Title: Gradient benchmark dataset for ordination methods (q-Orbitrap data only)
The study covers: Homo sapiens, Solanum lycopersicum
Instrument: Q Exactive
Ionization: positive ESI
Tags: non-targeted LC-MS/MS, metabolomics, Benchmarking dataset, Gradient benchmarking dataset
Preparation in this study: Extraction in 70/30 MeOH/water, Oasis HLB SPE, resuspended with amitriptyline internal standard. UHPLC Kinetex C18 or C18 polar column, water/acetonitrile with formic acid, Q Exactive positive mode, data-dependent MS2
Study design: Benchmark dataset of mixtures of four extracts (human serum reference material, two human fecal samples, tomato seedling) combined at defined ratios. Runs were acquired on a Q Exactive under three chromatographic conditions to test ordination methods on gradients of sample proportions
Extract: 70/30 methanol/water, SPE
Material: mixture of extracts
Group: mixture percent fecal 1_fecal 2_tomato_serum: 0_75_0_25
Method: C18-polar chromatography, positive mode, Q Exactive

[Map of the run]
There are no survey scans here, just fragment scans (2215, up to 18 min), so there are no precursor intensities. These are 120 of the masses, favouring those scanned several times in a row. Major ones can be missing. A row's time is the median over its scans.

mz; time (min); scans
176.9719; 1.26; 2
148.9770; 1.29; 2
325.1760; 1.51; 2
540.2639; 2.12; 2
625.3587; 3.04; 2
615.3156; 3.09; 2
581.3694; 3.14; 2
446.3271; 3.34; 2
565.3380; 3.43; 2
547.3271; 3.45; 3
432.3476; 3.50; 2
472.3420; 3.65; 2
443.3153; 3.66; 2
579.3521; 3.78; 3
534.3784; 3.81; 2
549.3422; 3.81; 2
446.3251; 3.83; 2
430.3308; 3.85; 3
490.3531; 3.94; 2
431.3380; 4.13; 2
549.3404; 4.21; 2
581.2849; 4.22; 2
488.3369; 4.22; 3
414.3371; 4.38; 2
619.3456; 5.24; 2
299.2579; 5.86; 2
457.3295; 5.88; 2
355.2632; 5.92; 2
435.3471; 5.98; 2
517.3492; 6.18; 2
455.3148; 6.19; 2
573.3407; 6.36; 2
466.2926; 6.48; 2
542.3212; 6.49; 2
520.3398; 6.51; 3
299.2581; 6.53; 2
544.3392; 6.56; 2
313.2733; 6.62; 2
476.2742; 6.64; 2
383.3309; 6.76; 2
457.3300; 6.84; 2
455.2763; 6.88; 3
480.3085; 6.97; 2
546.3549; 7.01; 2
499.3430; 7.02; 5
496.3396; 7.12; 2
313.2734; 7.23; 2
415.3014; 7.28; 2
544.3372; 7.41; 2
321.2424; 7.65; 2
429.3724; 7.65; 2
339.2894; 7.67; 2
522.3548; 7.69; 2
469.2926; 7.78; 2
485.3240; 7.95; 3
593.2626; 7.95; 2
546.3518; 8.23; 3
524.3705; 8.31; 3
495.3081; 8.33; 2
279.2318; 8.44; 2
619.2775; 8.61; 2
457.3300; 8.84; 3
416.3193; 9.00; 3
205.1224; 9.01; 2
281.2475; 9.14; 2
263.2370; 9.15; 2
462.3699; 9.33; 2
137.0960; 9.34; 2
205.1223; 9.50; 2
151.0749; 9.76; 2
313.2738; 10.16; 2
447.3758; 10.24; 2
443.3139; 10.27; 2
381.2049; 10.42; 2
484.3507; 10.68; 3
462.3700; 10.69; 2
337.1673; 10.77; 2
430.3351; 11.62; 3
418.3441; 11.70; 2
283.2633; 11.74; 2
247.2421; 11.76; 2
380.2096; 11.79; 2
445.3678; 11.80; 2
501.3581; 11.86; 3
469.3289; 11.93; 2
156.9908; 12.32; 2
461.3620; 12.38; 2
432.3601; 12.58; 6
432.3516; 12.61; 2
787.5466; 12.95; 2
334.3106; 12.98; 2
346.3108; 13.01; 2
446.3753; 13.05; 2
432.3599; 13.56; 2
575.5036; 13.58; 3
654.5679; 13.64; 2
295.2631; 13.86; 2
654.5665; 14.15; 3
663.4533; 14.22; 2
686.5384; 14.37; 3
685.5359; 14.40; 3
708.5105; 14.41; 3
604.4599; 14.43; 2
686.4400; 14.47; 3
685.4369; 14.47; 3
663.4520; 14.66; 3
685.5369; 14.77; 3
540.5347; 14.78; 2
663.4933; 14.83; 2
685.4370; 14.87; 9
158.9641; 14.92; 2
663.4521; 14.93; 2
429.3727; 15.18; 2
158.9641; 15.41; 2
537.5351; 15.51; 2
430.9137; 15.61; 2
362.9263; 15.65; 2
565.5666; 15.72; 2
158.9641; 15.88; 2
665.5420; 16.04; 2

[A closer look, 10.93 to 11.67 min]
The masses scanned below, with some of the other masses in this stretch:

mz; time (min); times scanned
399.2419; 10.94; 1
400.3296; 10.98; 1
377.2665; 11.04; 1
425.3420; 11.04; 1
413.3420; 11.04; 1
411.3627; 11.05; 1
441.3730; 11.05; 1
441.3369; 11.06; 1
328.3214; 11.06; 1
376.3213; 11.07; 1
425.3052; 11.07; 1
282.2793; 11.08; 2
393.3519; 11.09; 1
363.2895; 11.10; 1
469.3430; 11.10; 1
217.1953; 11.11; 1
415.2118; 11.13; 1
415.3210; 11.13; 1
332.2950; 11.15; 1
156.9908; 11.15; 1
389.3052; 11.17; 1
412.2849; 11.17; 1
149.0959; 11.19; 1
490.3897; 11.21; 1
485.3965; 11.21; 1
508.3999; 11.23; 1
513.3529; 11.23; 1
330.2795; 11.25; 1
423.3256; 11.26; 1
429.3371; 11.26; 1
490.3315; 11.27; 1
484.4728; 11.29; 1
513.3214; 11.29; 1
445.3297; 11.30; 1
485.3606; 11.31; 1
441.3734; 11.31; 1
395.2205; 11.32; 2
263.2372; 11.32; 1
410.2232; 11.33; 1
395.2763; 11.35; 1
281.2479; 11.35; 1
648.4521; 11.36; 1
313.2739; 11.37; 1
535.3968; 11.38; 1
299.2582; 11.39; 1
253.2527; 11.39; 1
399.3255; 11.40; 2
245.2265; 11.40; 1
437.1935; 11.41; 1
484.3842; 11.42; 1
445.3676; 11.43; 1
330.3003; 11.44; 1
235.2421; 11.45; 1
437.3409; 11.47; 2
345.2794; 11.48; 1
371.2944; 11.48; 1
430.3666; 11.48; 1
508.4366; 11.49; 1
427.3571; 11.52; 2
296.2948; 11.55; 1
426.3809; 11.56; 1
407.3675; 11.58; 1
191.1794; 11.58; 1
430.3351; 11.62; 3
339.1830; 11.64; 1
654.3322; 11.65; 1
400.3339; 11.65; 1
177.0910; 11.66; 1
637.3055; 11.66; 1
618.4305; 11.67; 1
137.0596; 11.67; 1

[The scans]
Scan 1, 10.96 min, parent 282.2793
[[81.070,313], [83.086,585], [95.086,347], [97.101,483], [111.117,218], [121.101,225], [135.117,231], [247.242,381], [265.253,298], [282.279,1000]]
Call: Tentatively the lipid FA 18:1 amide (C18H35NO, [M+H]+). Confidence 0.52.
Annotated peaks:
81.070 = C6H9+
83.086 = C6H11+ (loss of C12H25NO)
95.086 = C7H11+ (loss of C11H25NO)
97.101 = C7H13+ (loss of C11H23NO)
111.117 = C8H15+ (loss of C10H21NO)
121.101 = C9H13+
135.117 = C10H15+
247.242 = C18H31+ (loss of H2O + NH3)
265.253 = C18H33O+ (loss of NH3)
282.279 = precursor

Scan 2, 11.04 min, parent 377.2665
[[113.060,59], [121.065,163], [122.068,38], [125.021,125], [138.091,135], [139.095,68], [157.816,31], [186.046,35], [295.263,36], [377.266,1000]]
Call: Likely formula C21H38O4 ([M+Na]+, ion C21H38NaO4+). This ion alone may not settle the call. Confidence 0.88.
Annotated peaks:
113.060 = C6H9O2+
121.065 = C8H9O+
125.021 = C4H6NaO3+
295.263 = C19H35O2+ (loss of C2H3NaO2)
377.266 = precursor

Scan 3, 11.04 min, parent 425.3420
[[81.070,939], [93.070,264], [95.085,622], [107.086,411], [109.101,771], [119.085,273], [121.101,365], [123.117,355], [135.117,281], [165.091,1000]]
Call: Tentatively alpha-Tocotrienol, CC(C)=CCCC(C)=CCCC(C)=CCCC1(C)CCc2c(C)c(O)c(C)c(C)c2O1 or a related isomer (C29H44O2, [M+H]+). Confidence 0.51. Class: Prenol lipids.
Structure candidates, most likely first:
alpha-Tocotrienol, CC(C)=CCCC(C)=CCCC(C)=CCCC1(C)CCc2c(C)c(O)c(C)c(C)c2O1 as [M+H]+, p=31%
C=C(CCC=C(C)CCC=C(C)CCC=C(C)C)CCc1c(C)c(O)c(C)c(C)c1O as [M+H]+, p=7%
CC(C)=CCCC(C)=CCCC(C)=CCCC(C)(O)CCc1c(C)c(O)c(C)c(C)c1O as [M+H-H2O]+, p=5%
C=CC(=C(C)CCC=C(C)CCCC(C)C)C1(C)CCc2c(C)c(O)c(C)c(C)c2O1 as [M+H]+, p=4%
CC(C)=CCCC(C)=CCCC(C)=CCCC(C)(O)CCc1c(C)c(C)c(O)c(O)c1C as [M+H-H2O]+, p=4%
not listed, p=49%
Annotated peaks:
81.070 = C6H9+
93.070 = C7H9+
95.085 = C7H11+
107.086 = C8H11+
109.101 = C8H13+
119.085 = C9H11+
121.101 = C9H13+
123.117 = C9H15+
135.117 = C10H15+
165.091 = C10H13O2+

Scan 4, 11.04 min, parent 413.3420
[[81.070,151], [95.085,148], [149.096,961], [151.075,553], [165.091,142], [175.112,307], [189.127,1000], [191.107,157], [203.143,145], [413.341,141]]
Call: The ion is C28H45O2+. A better scan would help confirm this. Confidence 0.92.
Annotated peaks:
81.070 = C6H9+
95.085 = C7H11+
149.096 = C10H13O+
151.075 = C9H11O2+
165.091 = C10H13O2+
175.112 = C12H15O+
189.127 = C13H17O+
191.107 = C12H15O2+
203.143 = C14H19O+
413.341 = precursor

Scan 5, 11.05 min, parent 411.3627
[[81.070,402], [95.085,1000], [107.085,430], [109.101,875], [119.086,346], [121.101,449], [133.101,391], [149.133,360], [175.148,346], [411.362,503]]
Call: The ion is C29H47O+. Confidence 1.00.
Annotated peaks:
81.070 = C6H9+
95.085 = C7H11+
107.085 = C8H11+
109.101 = C8H13+
119.086 = C9H11+
121.101 = C9H13+
133.101 = C10H13+
149.133 = C11H17+
175.148 = C13H19+
411.362 = precursor

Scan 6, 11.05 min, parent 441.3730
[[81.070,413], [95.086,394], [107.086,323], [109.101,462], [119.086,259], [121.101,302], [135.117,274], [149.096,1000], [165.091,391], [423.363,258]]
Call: Likely formula C30H48O2 ([M+H]+, ion C30H49O2+). Confidence 0.80.
Structure candidates for C30H48O2 [M+H]+, most likely first:
allobetulone, CC1(C)CCC23CCC4(C)C(CCC5C6(C)CCC(=O)C(C)(C)C6CCC54C)C2C1OC3, p=8%
Canophyllal, CC1C(=O)CCC2C1(C)CCC1C2(C)CCC2(C)C3CC(C)(C)CCC3(C=O)CCC12C, p=6%
not listed, p=86%
Annotated peaks:
81.070 = C6H9+
95.086 = C7H11+
107.086 = C8H11+
109.101 = C8H13+
119.086 = C9H11+
121.101 = C9H13+
135.117 = C10H15+
149.096 = C10H13O+
165.091 = C10H13O2+
423.363 = C30H47O+ (loss of H2O)

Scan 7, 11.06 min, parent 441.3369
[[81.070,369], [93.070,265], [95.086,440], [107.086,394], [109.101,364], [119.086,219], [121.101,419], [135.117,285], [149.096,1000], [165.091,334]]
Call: The ion is C29H45O3+. Confidence 0.99.
Annotated peaks:
81.070 = C6H9+
93.070 = C7H9+
95.086 = C7H11+
107.086 = C8H11+
109.101 = C8H13+
119.086 = C9H11+
121.101 = C9H13+
135.117 = C10H15+
149.096 = C10H13O+
165.091 = C10H13O2+

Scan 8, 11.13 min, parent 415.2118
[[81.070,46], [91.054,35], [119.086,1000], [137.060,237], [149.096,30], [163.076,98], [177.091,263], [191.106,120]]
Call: Likely formula C24H30O6 ([M+H]+, ion C24H31O6+). Confidence 0.86.
Structure candidates for C24H30O6 [M+H]+, most likely first:
Eplerenone, COC(=O)C1CC2=CC(=O)CCC2(C)C23OC2CC2(C)C(CCC24CCC(=O)O4)C13, p=48%
COc1cc(CC(C)C(C)Cc2ccc(OC(C)=O)c(OC)c2)ccc1OC(C)=O, p=5%
COc1cc(CCC(=O)CC(O)CC2(c3ccc(O)c(O)c3)CCCC2)ccc1O, p=4%
not listed, p=43%
Annotated peaks:
81.070 = C6H9+
119.086 = C9H11+
137.060 = C8H9O2+
163.076 = C10H11O2+
177.091 = C11H13O2+
191.106 = C12H15O2+

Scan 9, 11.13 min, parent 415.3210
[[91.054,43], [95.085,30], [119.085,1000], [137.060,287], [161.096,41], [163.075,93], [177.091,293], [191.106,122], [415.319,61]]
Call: The ion is C27H43O3+. Confidence 0.99. Class: Prenol lipids.
Annotated peaks:
91.054 = C7H7+
119.085 = C9H11+
137.060 = C8H9O2+
161.096 = C11H13O+
163.075 = C10H11O2+
177.091 = C11H13O2+
191.106 = C12H15O2+
415.319 = precursor

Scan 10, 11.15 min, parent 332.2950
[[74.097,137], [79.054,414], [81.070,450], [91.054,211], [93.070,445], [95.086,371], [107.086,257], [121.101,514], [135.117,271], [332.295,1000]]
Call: Tentatively the lipid FA 18:4 amide of isobutylamine (C22H37NO, [M+H]+). Confidence 0.73.
Annotated peaks:
74.097 = C4H12N+
79.054 = C6H7+
81.070 = C6H9+
91.054 = C7H7+
93.070 = C7H9+
95.086 = C7H11+
107.086 = C8H11+
121.101 = C9H13+
135.117 = C10H15+ (loss of C12H23NO)
332.295 = precursor

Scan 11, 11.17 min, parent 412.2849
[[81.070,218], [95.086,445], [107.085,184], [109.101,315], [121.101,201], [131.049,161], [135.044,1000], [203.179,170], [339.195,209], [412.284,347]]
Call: Tentative composition C26H38NO3+. This spectrum alone may not be enough to confirm it. Confidence 0.57.
Annotated peaks:
81.070 = C6H9+
95.086 = C7H11+
107.085 = C8H11+
109.101 = C8H13+
121.101 = C9H13+
131.049 = C9H7O+
135.044 = C8H7O2+
203.179 = C15H23+
339.195 = C22H27O3+ (loss of C4H11N)
412.284 = precursor

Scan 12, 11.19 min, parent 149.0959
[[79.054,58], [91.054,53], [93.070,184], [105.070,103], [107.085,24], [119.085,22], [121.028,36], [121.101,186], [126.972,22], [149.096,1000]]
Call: Likely formula C10H12O ([M+H]+, ion C10H13O+). Confidence 0.71.
Structure candidates for C10H12O [M+H]+, most likely first:
Mesitaldehyde, Cc1cc(C)c(C=O)c(C)c1, p=5%
Cuminaldehyde, CC(C)c1ccc(C=O)cc1, p=3%
2,4,5-trimethylbenzaldehyde, Cc1cc(C)c(C=O)cc1C, p=3%
not listed, p=89%
Annotated peaks:
79.054 = C6H7+ (loss of C4H6O)
91.054 = C7H7+ (loss of C3H6O)
93.070 = C7H9+ (loss of C3H4O)
105.070 = C8H9+ (loss of C2H4O)
107.085 = C8H11+ (loss of C2H2O)
119.085 = C9H11+ (loss of CH2O)
121.101 = C9H13+ (loss of CO)
149.096 = precursor

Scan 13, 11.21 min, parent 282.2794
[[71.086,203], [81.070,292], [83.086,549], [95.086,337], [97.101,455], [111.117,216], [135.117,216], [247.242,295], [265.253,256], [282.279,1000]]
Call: Tentatively the lipid FA 18:1 amide (C18H35NO, [M+H]+). Confidence 0.52.
Annotated peaks:
71.086 = C5H11+
81.070 = C6H9+
83.086 = C6H11+ (loss of C12H25NO)
95.086 = C7H11+ (loss of C11H25NO)
97.101 = C7H13+ (loss of C11H23NO)
111.117 = C8H15+ (loss of C10H21NO)
135.117 = C10H15+
247.242 = C18H31+ (loss of H2O + NH3)
265.253 = C18H33O+ (loss of NH3)
282.279 = precursor

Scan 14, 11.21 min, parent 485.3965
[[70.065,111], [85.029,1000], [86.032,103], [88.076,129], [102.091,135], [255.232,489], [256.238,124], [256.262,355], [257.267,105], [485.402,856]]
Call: Fragments with one fitting formula: 102.091 C5H12NO+, 88.076 C4H10NO+, 85.029 C4H5O2+, 70.065 C4H8N+. Tentative formulas, best first: C27H53N2O5+, score 0.25.

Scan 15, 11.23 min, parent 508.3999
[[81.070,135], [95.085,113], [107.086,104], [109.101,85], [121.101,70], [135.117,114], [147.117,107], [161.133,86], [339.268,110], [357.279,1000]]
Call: Likely formula C30H50O5 ([M+NH4]+, ion C30H54NO5+). Some main peaks are unassigned, so the spectrum may be mixed.

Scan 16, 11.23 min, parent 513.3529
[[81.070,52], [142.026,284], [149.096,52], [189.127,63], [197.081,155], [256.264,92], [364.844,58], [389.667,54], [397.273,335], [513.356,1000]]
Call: Fragments with one fitting formula: 149.096 C10H13O+, 81.070 C6H9+.

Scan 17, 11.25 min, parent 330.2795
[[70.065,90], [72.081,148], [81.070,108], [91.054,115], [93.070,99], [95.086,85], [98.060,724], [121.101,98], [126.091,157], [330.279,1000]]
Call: Tentatively the lipid FA 18:4 amide of pyrrolidine (C22H35NO, [M+H]+). Confidence 0.79.
Annotated peaks:
70.065 = C4H8N+
72.081 = C4H10N+
81.070 = C6H9+
91.054 = C7H7+
93.070 = C7H9+
95.086 = C7H11+
98.060 = C5H8NO+
121.101 = C9H13+
126.091 = C7H12NO+
330.279 = precursor

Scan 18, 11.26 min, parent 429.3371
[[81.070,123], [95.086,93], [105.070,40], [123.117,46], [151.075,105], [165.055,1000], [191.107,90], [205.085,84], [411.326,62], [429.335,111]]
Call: The ion is C28H45O3+. Confidence 0.93.
Annotated peaks:
81.070 = C6H9+
95.086 = C7H11+
105.070 = C8H9+
123.117 = C9H15+
151.075 = C9H11O2+
165.055 = C9H9O3+
191.107 = C12H15O2+
205.085 = C12H13O3+
411.326 = C28H43O2+ (loss of H2O)
429.335 = precursor

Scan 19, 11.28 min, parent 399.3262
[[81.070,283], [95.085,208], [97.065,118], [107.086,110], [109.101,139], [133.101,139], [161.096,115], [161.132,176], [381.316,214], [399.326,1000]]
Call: Likely formula C27H42O2 ([M+H]+, ion C27H43O2+). Confidence 0.82. Class: Steroids and steroid derivatives.
Structure candidates for C27H42O2 [M+H]+, most likely first:
CC(C)C(O)CCC(C)C1CCC2C3C=CC4=CC(=O)CCC4(C)C3CCC12C, p=20%
C=C(C)CCCC(C)C1CCC2C3C(O)CC4=CC(=O)CCC4(C)C3CCC12C, p=17%
CC(CCCC(C)(C)O)C1CCC2C3C(=O)C=C4C=CCCC4(C)C3CCC12C, p=7%
CC(C)=CCCC(C)C1CCC2C3CC(O)C4=CC(=O)CCC4(C)C3CCC12C (in silico), p=3%
not listed, p=53%
Annotated peaks:
81.070 = C6H9+
95.085 = C7H11+
97.065 = C6H9O+
107.086 = C8H11+
109.101 = C8H13+
133.101 = C10H13+
161.096 = C11H13O+
161.132 = C12H17+
381.316 = C27H41O+ (loss of H2O)
399.326 = precursor

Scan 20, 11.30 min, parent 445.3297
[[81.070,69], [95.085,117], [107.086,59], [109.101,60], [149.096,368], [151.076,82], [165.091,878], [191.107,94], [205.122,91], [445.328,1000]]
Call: Fragments with one fitting formula: 151.076 C9H11O2+, 149.096 C10H13O+, 109.101 C8H13+, 107.086 C8H11+, 95.085 C7H11+, 81.070 C6H9+. Tentative formulas, best first: C28H45O4+, score 0.32.

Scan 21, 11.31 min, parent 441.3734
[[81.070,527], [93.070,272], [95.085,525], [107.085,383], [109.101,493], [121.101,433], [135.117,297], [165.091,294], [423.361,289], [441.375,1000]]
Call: The ion is C30H49O2+. Confidence 1.00. Class: Prenol lipids.
Annotated peaks:
81.070 = C6H9+
93.070 = C7H9+
95.085 = C7H11+
107.085 = C8H11+
109.101 = C8H13+
121.101 = C9H13+
135.117 = C10H15+
165.091 = C10H13O2+
423.361 = C30H47O+ (loss of H2O)
441.375 = precursor

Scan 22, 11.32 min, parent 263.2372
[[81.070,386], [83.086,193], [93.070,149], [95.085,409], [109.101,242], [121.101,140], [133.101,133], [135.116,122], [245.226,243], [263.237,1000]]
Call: The ion is C18H31O+. Confidence 1.00. Class: Fatty Acyls.
Annotated peaks:
81.070 = C6H9+ (loss of C12H22O)
83.086 = C6H11+ (loss of C12H20O)
93.070 = C7H9+ (loss of C11H22O)
95.085 = C7H11+ (loss of C11H20O)
109.101 = C8H13+ (loss of C10H18O)
121.101 = C9H13+ (loss of C9H18O)
133.101 = C10H13+ (loss of C8H18O)
135.116 = C10H15+ (loss of C8H16O)
245.226 = C18H29+ (loss of H2O)
263.237 = precursor

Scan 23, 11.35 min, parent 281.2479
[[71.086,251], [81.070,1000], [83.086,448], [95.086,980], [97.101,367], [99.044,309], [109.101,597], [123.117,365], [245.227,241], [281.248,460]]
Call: The ion is C18H33O2+. Confidence 1.00. Class: Fatty Acyls.
Annotated peaks:
71.086 = C5H11+
81.070 = C6H9+
83.086 = C6H11+ (loss of C12H22O2)
95.086 = C7H11+ (loss of C11H22O2)
97.101 = C7H13+ (loss of C11H20O2)
99.044 = C5H7O2+ (loss of C13H26)
109.101 = C8H13+ (loss of C10H20O2)
123.117 = C9H15+ (loss of C9H18O2)
245.227 = C18H29+ (loss of 2 H2O)
281.248 = precursor

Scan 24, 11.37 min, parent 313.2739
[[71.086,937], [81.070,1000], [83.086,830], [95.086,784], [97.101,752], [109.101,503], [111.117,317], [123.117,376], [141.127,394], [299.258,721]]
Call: The ion is C19H37O3+. Confidence 1.00.
Annotated peaks:
71.086 = C5H11+
81.070 = C6H9+
83.086 = C6H11+
95.086 = C7H11+
97.101 = C7H13+
109.101 = C8H13+
111.117 = C8H15+
123.117 = C9H15+ (loss of C10H22O3)
141.127 = C9H17O+ (loss of C10H20O2)
299.258 = C18H35O3+ (loss of CH2)

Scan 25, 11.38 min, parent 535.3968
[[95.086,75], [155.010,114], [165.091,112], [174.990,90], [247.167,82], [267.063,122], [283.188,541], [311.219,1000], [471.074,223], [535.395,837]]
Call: Tentative composition C30H56NaO6+. A better scan would help confirm this. Confidence 0.78.
Annotated peaks:
95.086 = C7H11+
165.091 = C10H13O2+
247.167 = C14H24NaO2+
283.188 = C14H28NaO4+
311.219 = C16H32NaO4+
535.395 = precursor

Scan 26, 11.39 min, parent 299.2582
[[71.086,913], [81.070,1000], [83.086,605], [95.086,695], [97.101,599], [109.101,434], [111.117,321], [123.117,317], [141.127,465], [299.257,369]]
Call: The ion is C18H35O3+. Confidence 1.00.
Annotated peaks:
71.086 = C5H11+
81.070 = C6H9+
83.086 = C6H11+
95.086 = C7H11+
97.101 = C7H13+
109.101 = C8H13+ (loss of C10H22O3)
111.117 = C8H15+ (loss of C10H20O3)
123.117 = C9H15+ (loss of C9H20O3)
141.127 = C9H17O+ (loss of C9H18O2)
299.257 = precursor

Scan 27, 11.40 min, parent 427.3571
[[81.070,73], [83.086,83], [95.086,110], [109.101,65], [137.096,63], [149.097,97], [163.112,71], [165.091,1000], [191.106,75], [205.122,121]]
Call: The ion is C29H47O2+. Confidence 1.00. Class: Prenol lipids.
Annotated peaks:
81.070 = C6H9+
83.086 = C6H11+
95.086 = C7H11+
109.101 = C8H13+
137.096 = C9H13O+
149.097 = C10H13O+
163.112 = C11H15O+
165.091 = C10H13O2+
191.106 = C12H15O2+
205.122 = C13H17O2+

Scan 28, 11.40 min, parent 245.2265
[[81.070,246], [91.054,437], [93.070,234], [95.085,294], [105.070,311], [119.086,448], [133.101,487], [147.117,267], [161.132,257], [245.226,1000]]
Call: The ion is C18H29+. Confidence 1.00.
Annotated peaks:
81.070 = C6H9+ (loss of C12H20)
91.054 = C7H7+ (loss of C11H22)
93.070 = C7H9+ (loss of C11H20)
95.085 = C7H11+ (loss of C11H18)
105.070 = C8H9+ (loss of C10H20)
119.086 = C9H11+ (loss of C9H18)
133.101 = C10H13+ (loss of C8H16)
147.117 = C11H15+ (loss of C7H14)
161.132 = C12H17+ (loss of C6H12)
245.226 = precursor

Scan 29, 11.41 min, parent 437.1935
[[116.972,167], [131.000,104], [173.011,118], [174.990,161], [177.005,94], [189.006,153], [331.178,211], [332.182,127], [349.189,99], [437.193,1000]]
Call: Not annotated.

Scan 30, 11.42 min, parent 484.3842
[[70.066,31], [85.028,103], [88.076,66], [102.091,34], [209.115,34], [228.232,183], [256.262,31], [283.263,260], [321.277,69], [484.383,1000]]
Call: Fragments with one fitting formula: 102.091 C5H12NO+, 88.076 C4H10NO+, 85.028 C4H5O2+, 70.066 C4H8N+.

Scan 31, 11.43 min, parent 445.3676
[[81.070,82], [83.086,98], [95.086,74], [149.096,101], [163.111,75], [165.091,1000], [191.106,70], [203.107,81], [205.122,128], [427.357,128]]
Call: The ion is C29H49O3+. Confidence 1.00. Class: Prenol lipids.
Annotated peaks:
81.070 = C6H9+
83.086 = C6H11+
95.086 = C7H11+
149.096 = C10H13O+
163.111 = C11H15O+
165.091 = C10H13O2+
191.106 = C12H15O2+
203.107 = C13H15O2+
205.122 = C13H17O2+
427.357 = C29H47O2+ (loss of H2O)

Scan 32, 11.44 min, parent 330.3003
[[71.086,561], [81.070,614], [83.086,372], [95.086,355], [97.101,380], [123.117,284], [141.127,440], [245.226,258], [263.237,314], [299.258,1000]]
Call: The ion is C19H40NO3+. Confidence 1.00.
Annotated peaks:
71.086 = C5H11+
81.070 = C6H9+
83.086 = C6H11+
95.086 = C7H11+
97.101 = C7H13+
123.117 = C9H15+
141.127 = C9H17O+ (loss of C10H23NO2)
245.226 = C18H29+
263.237 = C18H31O+
299.258 = C18H35O3+ (loss of CH5N)

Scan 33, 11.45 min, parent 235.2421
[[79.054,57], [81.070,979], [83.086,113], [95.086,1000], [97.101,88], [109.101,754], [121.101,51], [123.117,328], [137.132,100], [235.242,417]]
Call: The ion is C17H31+. Confidence 1.00.
Structure candidates, most likely first:
heptadeca-8,10-dien-7-ol, CCCCCCC=CC=CC(O)CCCCCC as [M+H-H2O]+, p=7%
heptadeca-9,11-dien-8-ol, CCCCCC=CC=CC(O)CCCCCCC as [M+H-H2O]+, p=7%
heptadeca-7,9-dien-6-ol, CCCCCCCC=CC=CC(O)CCCCC as [M+H-H2O]+, p=7%
3Z,6Z,9Z-Heptadecatriene, CCC=CCC=CCC=CCCCCCCC as [M+H]+, p=7%
not listed, p=72%
Annotated peaks:
79.054 = C6H7+ (loss of C11H24)
81.070 = C6H9+ (loss of C11H22)
83.086 = C6H11+ (loss of C11H20)
95.086 = C7H11+ (loss of C10H20)
97.101 = C7H13+ (loss of C10H18)
109.101 = C8H13+ (loss of C9H18)
121.101 = C9H13+ (loss of C8H18)
123.117 = C9H15+ (loss of C8H16)
137.132 = C10H17+ (loss of C7H14)
235.242 = precursor

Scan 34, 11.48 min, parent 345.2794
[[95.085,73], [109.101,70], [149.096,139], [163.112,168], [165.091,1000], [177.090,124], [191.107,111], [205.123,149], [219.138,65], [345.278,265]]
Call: Tentative composition C23H37O2+. Confidence 0.59.
Annotated peaks:
95.085 = C7H11+
109.101 = C8H13+
149.096 = C10H13O+ (loss of C13H24O)
163.112 = C11H15O+ (loss of C12H22O)
165.091 = C10H13O2+ (loss of C13H24)
177.090 = C11H13O2+ (loss of C12H24)
191.107 = C12H15O2+ (loss of C11H22)
205.123 = C13H17O2+ (loss of C10H20)
219.138 = C14H19O2+ (loss of C9H18)
345.278 = precursor

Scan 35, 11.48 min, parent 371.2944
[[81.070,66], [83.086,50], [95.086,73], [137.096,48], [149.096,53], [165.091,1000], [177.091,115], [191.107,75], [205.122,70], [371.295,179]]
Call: The ion is C25H39O2+. Confidence 0.98.
Annotated peaks:
81.070 = C6H9+
83.086 = C6H11+
95.086 = C7H11+
137.096 = C9H13O+
149.096 = C10H13O+
165.091 = C10H13O2+
177.091 = C11H13O2+ (loss of C14H26)
191.107 = C12H15O2+ (loss of C13H24)
205.122 = C13H17O2+ (loss of C12H22)
371.295 = precursor

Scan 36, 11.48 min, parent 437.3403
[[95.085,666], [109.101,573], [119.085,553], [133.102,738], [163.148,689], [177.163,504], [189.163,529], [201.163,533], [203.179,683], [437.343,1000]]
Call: The ion is C30H45O2+. Confidence 0.99. Class: Prenol lipids.
Annotated peaks:
95.085 = C7H11+
109.101 = C8H13+
119.085 = C9H11+
133.102 = C10H13+
163.148 = C12H19+
177.163 = C13H21+
189.163 = C14H21+
201.163 = C15H21+
203.179 = C15H23+
437.343 = precursor

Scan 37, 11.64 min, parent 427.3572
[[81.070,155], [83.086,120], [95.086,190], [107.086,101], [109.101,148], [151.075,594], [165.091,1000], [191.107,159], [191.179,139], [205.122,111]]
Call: The ion is C29H47O2+. Confidence 0.98.
Annotated peaks:
81.070 = C6H9+
83.086 = C6H11+
95.086 = C7H11+
107.086 = C8H11+
109.101 = C8H13+
151.075 = C9H11O2+
165.091 = C10H13O2+
191.107 = C12H15O2+
191.179 = C14H23+
205.122 = C13H17O2+

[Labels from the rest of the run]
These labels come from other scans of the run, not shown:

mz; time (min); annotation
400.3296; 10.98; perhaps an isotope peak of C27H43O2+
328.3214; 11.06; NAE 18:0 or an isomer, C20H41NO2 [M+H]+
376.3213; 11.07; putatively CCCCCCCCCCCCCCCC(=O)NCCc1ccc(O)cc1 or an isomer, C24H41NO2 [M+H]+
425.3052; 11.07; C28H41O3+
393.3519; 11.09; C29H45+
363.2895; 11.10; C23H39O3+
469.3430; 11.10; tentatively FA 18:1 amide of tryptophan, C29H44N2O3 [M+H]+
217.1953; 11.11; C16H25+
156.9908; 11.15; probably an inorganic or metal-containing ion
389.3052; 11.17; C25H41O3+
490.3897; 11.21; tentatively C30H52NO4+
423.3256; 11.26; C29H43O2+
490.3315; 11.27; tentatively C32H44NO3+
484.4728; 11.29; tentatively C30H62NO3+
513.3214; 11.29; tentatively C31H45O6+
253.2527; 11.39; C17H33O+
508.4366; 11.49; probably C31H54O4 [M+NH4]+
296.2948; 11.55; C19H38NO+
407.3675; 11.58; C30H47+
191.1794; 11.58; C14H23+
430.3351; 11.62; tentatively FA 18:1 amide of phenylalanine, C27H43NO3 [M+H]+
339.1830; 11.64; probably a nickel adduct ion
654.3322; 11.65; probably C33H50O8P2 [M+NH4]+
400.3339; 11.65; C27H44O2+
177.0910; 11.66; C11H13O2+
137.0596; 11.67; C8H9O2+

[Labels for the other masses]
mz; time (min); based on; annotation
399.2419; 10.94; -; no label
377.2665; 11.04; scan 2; probably C21H38O4 [M+Na]+
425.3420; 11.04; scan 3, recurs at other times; tentatively alpha-Tocotrienol or an isomer, C29H44O2 [M+H]+ (perhaps background, or a peak's tail)
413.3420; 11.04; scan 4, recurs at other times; probably C28H45O2+ (perhaps background, or a peak's tail)
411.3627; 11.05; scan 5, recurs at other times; C29H47O+ (perhaps background, or a peak's tail)
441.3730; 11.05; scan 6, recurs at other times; probably C30H48O2 [M+H]+ (perhaps background, or a peak's tail)
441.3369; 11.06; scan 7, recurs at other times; C29H45O3+ (perhaps background, or a peak's tail)
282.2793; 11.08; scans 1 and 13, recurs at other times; tentatively FA 18:1 amide, C18H35NO [M+H]+, usually a lab contaminant (perhaps background, or a peak's tail)
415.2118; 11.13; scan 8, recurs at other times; probably C24H30O6 [M+H]+ (perhaps background, or a peak's tail)
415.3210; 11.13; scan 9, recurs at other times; C27H43O3+ (perhaps background, or a peak's tail)
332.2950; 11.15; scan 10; tentatively FA 18:4 amide of isobutylamine, C22H37NO [M+H]+
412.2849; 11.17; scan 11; tentatively C26H38NO3+
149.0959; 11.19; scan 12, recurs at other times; probably C10H12O [M+H]+ (perhaps background, or a peak's tail)
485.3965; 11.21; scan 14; no label
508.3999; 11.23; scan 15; probably C30H50O5 [M+NH4]+ (the spectrum may be mixed)
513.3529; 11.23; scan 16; no label
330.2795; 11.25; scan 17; tentatively FA 18:4 amide of pyrrolidine, C22H35NO [M+H]+
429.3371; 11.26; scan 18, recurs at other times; C28H45O3+ (perhaps background, or a peak's tail)
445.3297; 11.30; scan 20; no label
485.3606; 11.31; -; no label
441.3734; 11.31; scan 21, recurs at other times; C30H49O2+ (perhaps background, or a peak's tail)
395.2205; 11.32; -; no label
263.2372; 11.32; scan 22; C18H31O+
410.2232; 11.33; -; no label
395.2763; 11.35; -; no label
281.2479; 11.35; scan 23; C18H33O2+
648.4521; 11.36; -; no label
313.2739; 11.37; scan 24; C19H37O3+
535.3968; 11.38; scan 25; tentatively C30H56NaO6+
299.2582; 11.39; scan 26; C18H35O3+
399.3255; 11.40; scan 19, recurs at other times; probably C27H42O2 [M+H]+ (perhaps background, or a peak's tail)
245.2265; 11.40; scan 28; C18H29+
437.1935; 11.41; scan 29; no label
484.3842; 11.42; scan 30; no label
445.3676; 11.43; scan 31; C29H49O3+
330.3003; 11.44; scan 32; C19H40NO3+
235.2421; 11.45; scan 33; C17H31+
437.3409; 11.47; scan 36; C30H45O2+
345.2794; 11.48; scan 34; tentatively C23H37O2+
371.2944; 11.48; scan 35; C25H39O2+
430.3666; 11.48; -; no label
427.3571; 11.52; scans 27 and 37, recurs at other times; C29H47O2+ (perhaps background, or a peak's tail)
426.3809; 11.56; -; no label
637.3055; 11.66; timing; probably [M+H]+ of the molecule that gives 654.3322 (C33H50O8P2)
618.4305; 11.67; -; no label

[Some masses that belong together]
- At 11.65 min, 2 masses probably come from one molecule, C33H50O8P2: 654.3322 [M+NH4]+ and 637.3055 [M+H]+.